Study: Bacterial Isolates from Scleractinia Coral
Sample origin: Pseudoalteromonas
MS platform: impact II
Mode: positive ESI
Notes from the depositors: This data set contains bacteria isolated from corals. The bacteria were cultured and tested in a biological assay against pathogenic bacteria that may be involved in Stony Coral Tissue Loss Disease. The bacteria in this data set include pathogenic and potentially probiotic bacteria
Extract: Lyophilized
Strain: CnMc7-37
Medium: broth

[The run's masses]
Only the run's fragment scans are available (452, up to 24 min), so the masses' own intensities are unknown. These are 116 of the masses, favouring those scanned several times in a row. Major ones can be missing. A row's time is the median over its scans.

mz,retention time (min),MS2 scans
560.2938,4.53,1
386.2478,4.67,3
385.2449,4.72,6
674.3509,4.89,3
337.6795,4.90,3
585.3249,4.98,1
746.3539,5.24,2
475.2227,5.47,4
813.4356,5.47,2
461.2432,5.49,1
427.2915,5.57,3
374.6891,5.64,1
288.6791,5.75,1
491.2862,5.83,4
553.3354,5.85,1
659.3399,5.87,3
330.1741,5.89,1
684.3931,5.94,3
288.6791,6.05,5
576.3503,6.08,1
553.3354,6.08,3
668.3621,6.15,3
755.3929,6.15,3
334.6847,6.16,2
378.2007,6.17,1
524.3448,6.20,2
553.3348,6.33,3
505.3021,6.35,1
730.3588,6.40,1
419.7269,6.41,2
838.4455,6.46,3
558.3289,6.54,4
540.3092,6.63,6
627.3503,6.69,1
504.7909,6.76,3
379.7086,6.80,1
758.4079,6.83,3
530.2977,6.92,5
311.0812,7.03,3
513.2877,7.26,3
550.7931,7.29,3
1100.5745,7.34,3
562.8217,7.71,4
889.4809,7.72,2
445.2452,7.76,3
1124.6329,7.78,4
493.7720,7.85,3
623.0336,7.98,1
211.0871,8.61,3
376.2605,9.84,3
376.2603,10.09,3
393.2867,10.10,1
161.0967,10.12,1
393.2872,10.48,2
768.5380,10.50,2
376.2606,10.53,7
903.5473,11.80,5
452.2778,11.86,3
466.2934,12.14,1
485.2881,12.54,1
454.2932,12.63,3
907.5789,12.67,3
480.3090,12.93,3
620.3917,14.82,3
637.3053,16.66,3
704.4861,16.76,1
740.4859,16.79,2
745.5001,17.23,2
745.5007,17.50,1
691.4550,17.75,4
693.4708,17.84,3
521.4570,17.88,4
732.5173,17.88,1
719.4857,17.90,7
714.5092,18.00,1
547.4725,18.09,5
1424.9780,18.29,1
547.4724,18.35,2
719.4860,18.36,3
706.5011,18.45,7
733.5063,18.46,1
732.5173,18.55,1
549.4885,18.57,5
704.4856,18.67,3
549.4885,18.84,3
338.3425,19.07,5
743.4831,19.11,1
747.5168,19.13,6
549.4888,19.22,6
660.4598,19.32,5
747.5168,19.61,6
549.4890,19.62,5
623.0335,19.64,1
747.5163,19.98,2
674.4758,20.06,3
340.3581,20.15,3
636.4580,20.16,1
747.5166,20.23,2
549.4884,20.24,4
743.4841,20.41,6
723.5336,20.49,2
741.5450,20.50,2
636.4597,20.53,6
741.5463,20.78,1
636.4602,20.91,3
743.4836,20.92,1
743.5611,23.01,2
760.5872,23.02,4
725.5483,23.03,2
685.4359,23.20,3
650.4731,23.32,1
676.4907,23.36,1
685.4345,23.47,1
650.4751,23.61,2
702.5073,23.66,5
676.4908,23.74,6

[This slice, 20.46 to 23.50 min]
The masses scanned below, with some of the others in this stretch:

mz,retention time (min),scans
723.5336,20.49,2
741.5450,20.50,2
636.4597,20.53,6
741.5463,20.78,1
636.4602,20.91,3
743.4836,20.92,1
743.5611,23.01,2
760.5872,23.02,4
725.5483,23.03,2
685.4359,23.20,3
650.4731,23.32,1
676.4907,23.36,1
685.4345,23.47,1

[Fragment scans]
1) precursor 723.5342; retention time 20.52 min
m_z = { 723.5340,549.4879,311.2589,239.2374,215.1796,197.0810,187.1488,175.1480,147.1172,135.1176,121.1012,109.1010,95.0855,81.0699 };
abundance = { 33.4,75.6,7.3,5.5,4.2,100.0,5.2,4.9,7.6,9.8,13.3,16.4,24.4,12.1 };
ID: Low-mass fragments fit 147.1172 C11H15+, 135.1176 C10H15+, 121.1012 C9H13+, 109.1010 C8H13+, 95.0855 C7H11+, 81.0699 C6H9+. Tentative formulas, best first: C42H76O7P+ 0.33; C49H71O4+ 0.21. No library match.

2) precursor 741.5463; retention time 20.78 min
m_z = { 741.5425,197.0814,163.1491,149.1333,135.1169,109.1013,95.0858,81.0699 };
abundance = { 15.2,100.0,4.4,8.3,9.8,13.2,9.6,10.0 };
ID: Low-mass fragments fit 149.1333 C11H17+, 135.1169 C10H15+, 109.1013 C8H13+, 95.0858 C7H11+, 81.0699 C6H9+. Tentative formulas, best first: C49H73O5+ 0.31. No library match.

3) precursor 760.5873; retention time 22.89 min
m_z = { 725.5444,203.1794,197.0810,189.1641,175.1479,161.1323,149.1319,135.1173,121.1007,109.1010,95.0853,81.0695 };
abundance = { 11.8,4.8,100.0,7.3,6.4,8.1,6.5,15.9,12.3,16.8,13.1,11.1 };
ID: Ion formula probably C49H78NO5+. This scan alone may not settle the call.
Annotated peaks: m/z 81.0695 C6H9+; m/z 95.0853 C7H11+; m/z 109.1010 C8H13+; m/z 121.1007 C9H13+; m/z 135.1173 C10H15+; m/z 149.1319 C11H17+; m/z 161.1323 C12H17+; m/z 175.1479 C13H19+; m/z 189.1641 C14H21+; m/z 197.0810 C10H13O4+; m/z 203.1794 C15H23+

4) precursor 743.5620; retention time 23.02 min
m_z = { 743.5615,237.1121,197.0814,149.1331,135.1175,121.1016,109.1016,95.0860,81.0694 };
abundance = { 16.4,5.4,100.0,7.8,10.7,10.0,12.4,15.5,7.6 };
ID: Ion formula probably C49H75O5+. This ion alone may not settle the call.
Annotated peaks: m/z 81.0694 C6H9+; m/z 95.0860 C7H11+; m/z 109.1016 C8H13+; m/z 121.1016 C9H13+; m/z 135.1175 C10H15+; m/z 149.1331 C11H17+; m/z 197.0814 C10H13O4+; m/z 237.1121 C13H17O4+; m/z 743.5615 precursor

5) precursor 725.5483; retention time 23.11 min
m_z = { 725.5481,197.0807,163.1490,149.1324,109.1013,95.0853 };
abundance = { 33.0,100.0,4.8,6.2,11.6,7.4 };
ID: A weak lead: PA 39:2, C42H79O8P, [M+H-H2O]+.
Annotated peaks: m/z 95.0853 C7H11+; m/z 109.1013 C8H13+; m/z 149.1324 C11H17+; m/z 163.1490 C12H19+; m/z 197.0807 C10H13O4+; m/z 725.5481 precursor

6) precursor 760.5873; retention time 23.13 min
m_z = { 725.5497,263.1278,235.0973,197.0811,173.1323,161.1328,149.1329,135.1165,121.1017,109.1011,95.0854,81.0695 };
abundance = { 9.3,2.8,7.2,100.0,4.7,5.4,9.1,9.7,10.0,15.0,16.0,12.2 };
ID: Comes out with scan 5, and together they fit one molecule, C42H79O8P, as [M+H-H2O]+ there and [M+NH4]+ here. From this scan alone: Ion formula probably C49H78NO5+. This scan alone may not settle the call.
Annotated peaks: m/z 81.0695 C6H9+; m/z 95.0854 C7H11+; m/z 109.1011 C8H13+; m/z 121.1017 C9H13+; m/z 135.1165 C10H15+; m/z 149.1329 C11H17+; m/z 161.1328 C12H17+; m/z 173.1323 C13H17+; m/z 197.0811 C10H13O4+; m/z 235.0973 C13H15O4+; m/z 725.5497 C49H73O4+ (H2O + NH3 lost)

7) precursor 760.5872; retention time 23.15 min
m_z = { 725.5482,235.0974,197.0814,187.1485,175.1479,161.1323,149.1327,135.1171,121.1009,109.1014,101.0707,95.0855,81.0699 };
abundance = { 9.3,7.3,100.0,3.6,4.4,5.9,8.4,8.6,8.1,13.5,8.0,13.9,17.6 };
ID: Elutes with scan 5, and the two masses fit one molecule, C42H79O8P, as [M+H-H2O]+ there and [M+NH4]+ here. Going by this scan only: Ion formula probably C49H78NO5+. This scan alone may not settle the call.
Annotated peaks: m/z 81.0699 C6H9+; m/z 95.0855 C7H11+; m/z 109.1014 C8H13+; m/z 121.1009 C9H13+; m/z 135.1171 C10H15+; m/z 149.1327 C11H17+; m/z 161.1323 C12H17+; m/z 175.1479 C13H19+; m/z 197.0814 C10H13O4+; m/z 235.0974 C13H15O4+; m/z 725.5482 C49H73O4+ (H2O + NH3 lost)

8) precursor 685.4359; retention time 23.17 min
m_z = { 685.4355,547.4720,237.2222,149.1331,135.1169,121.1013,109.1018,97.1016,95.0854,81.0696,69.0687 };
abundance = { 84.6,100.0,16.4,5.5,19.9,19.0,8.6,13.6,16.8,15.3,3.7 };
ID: Ion formula probably C42H63NaO4P+. This ion alone may not settle the call.
Annotated peaks: m/z 81.0696 C6H9+; m/z 95.0854 C7H11+; m/z 97.1016 C7H13+; m/z 109.1018 C8H13+; m/z 121.1013 C9H13+; m/z 135.1169 C10H15+; m/z 149.1331 C11H17+; m/z 237.2222 C16H29O+; m/z 685.4355 precursor

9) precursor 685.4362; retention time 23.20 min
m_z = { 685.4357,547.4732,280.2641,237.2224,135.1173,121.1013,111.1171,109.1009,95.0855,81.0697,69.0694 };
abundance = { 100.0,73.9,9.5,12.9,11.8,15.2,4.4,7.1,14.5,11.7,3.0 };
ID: Ion formula probably C42H63NaO4P+. This ion alone may not settle the call.

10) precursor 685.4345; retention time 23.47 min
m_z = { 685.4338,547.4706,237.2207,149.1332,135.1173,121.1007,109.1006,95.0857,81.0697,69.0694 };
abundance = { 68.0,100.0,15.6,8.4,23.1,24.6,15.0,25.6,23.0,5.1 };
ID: Low-mass fragments fit 149.1332 C11H17+, 135.1173 C10H15+, 121.1007 C9H13+, 109.1006 C8H13+, 95.0857 C7H11+, 81.0697 C6H9+, 69.0694 C5H9+. No confident formula. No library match.

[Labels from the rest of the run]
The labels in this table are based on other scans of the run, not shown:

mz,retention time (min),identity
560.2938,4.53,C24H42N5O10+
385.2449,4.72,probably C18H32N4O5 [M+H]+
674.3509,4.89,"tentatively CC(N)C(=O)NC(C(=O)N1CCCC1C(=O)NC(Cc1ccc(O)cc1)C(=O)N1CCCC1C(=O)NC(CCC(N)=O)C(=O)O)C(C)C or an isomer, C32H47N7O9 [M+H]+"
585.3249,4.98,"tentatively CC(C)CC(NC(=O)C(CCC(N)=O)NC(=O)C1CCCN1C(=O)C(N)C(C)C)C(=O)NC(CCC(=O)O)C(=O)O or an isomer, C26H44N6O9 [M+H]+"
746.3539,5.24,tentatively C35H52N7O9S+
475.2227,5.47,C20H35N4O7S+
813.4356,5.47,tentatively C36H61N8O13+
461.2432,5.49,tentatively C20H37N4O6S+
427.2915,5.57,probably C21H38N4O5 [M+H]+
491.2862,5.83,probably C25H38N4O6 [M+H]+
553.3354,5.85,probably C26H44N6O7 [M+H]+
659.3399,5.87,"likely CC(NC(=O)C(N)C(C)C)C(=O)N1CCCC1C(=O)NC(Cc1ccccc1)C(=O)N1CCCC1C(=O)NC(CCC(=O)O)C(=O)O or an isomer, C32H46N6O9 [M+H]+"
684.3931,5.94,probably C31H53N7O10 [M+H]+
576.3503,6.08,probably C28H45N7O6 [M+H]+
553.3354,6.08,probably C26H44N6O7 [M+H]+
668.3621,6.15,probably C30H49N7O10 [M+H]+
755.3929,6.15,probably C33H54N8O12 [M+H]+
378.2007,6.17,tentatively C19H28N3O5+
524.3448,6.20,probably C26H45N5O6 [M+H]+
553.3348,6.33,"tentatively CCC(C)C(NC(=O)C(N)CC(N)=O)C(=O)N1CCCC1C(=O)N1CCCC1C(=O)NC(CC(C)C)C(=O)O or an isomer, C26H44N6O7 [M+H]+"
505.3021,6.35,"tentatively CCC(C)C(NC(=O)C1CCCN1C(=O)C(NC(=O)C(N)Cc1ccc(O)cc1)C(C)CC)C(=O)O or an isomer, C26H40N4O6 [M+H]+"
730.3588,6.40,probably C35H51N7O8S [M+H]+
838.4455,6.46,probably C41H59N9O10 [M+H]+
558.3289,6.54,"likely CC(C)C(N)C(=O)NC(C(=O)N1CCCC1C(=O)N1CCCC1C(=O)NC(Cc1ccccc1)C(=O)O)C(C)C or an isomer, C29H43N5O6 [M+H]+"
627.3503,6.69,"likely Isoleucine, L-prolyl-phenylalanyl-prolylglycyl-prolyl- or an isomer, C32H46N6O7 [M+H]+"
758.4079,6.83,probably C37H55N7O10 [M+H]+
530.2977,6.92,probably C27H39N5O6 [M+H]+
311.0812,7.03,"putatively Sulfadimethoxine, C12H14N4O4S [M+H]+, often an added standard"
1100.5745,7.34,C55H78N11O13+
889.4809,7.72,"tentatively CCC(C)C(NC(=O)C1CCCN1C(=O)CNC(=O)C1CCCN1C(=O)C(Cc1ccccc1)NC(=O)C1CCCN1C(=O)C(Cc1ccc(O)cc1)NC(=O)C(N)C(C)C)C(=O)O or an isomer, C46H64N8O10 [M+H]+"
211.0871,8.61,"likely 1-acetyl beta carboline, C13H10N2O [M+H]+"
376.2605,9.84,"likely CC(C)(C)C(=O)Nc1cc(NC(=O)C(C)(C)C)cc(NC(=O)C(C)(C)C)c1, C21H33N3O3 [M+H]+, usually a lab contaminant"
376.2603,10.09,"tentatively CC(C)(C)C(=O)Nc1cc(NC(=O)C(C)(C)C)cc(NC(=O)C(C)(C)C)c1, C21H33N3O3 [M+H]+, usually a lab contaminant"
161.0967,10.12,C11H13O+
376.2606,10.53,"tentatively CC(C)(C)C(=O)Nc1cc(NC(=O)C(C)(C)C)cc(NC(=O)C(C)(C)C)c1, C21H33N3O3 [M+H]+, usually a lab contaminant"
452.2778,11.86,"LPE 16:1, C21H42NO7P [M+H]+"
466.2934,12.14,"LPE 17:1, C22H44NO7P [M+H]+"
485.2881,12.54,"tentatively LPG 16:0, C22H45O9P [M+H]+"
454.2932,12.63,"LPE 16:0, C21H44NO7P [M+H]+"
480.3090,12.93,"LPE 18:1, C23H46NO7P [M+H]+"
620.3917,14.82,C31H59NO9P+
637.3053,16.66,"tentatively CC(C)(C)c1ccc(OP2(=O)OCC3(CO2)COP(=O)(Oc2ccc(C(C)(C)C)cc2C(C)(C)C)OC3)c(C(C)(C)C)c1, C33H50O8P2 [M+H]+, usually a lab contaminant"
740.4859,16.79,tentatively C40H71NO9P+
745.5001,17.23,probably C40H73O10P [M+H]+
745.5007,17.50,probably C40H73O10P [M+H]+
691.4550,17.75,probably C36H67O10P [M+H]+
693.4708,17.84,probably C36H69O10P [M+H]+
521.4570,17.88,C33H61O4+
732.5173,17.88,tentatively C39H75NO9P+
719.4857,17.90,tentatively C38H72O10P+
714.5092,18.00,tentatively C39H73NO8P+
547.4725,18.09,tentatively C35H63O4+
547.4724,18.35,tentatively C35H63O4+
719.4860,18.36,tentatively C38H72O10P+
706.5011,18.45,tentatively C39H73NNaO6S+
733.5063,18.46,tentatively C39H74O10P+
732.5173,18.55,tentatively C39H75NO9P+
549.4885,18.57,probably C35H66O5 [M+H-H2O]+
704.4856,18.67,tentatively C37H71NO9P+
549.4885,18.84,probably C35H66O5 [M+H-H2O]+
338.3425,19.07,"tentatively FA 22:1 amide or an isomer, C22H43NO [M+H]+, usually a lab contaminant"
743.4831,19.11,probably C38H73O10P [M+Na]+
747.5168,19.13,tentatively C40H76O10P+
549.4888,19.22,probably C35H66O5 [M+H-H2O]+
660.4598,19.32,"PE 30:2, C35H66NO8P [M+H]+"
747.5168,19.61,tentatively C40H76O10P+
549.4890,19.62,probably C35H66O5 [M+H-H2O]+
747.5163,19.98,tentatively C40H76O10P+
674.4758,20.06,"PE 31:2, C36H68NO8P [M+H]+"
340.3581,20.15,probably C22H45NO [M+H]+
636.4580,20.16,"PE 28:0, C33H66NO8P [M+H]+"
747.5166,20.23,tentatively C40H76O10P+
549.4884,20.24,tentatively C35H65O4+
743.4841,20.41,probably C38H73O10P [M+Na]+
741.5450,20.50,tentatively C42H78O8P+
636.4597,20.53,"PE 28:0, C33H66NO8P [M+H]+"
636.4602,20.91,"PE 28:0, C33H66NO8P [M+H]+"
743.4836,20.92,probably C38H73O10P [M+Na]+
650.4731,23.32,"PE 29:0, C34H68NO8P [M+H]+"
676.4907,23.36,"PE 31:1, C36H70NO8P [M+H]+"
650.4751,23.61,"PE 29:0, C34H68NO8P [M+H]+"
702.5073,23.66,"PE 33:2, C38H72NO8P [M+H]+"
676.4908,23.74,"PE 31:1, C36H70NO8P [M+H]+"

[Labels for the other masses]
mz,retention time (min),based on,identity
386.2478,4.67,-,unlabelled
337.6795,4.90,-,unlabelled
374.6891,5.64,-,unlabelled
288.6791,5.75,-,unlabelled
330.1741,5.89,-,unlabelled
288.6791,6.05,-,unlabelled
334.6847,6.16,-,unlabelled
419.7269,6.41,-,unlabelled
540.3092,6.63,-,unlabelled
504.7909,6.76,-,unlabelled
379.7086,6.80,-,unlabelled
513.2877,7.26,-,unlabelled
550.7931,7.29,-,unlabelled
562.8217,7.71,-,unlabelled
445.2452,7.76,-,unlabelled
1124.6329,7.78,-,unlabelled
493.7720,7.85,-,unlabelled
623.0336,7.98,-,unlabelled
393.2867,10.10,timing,"probably [M+NH4]+ of the molecule that gives 376.2603 (C21H33N3O3), usually a lab contaminant"
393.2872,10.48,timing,"probably [M+NH4]+ of the molecule that gives 376.2606 (C21H33N3O3), usually a lab contaminant"
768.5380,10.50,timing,"probably [2M+NH4]+ of the molecule that gives 376.2606 (C21H33N3O3), usually a lab contaminant"
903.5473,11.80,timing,probably [2M+H]+ of the molecule that gives 452.2778 (LPE 16:1)
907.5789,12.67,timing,probably [2M+H]+ of the molecule that gives 454.2932 (LPE 16:0)
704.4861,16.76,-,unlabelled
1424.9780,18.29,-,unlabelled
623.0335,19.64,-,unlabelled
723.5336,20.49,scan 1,unlabelled
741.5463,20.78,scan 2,unlabelled
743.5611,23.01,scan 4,tentatively C49H75O5+
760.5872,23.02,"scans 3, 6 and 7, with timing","tentatively C49H78NO5+, though it may just be [M+NH4]+ of the molecule that gives 725.5483 (tentatively PA 39:2)"
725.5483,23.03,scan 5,"tentatively PA 39:2, C42H79O8P [M+H-H2O]+"
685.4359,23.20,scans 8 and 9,tentatively C42H63NaO4P+
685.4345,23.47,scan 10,unlabelled

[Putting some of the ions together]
- At 10.09 min, 2 masses probably come from one molecule, tentatively CC(C)(C)C(=O)Nc1cc(NC(=O)C(C)(C)C)cc(NC(=O)C(C)(C)C)c1 (C21H33N3O3), usually a lab contaminant: 376.2603 [M+H]+ and 393.2867 [M+NH4]+.
- At 10.53 min, 3 masses probably come from one molecule, tentatively CC(C)(C)C(=O)Nc1cc(NC(=O)C(C)(C)C)cc(NC(=O)C(C)(C)C)c1 (C21H33N3O3), usually a lab contaminant: 376.2606 [M+H]+, 393.2872 [M+NH4]+ and 768.5380 [2M+NH4]+.
- At 11.86 min, 2 masses probably come from one molecule, LPE 16:1 (C21H42NO7P): 452.2778 [M+H]+ and 903.5473 [2M+H]+.
- At 12.63 min, 2 masses probably come from one molecule, LPE 16:0 (C21H44NO7P): 454.2932 [M+H]+ and 907.5789 [2M+H]+.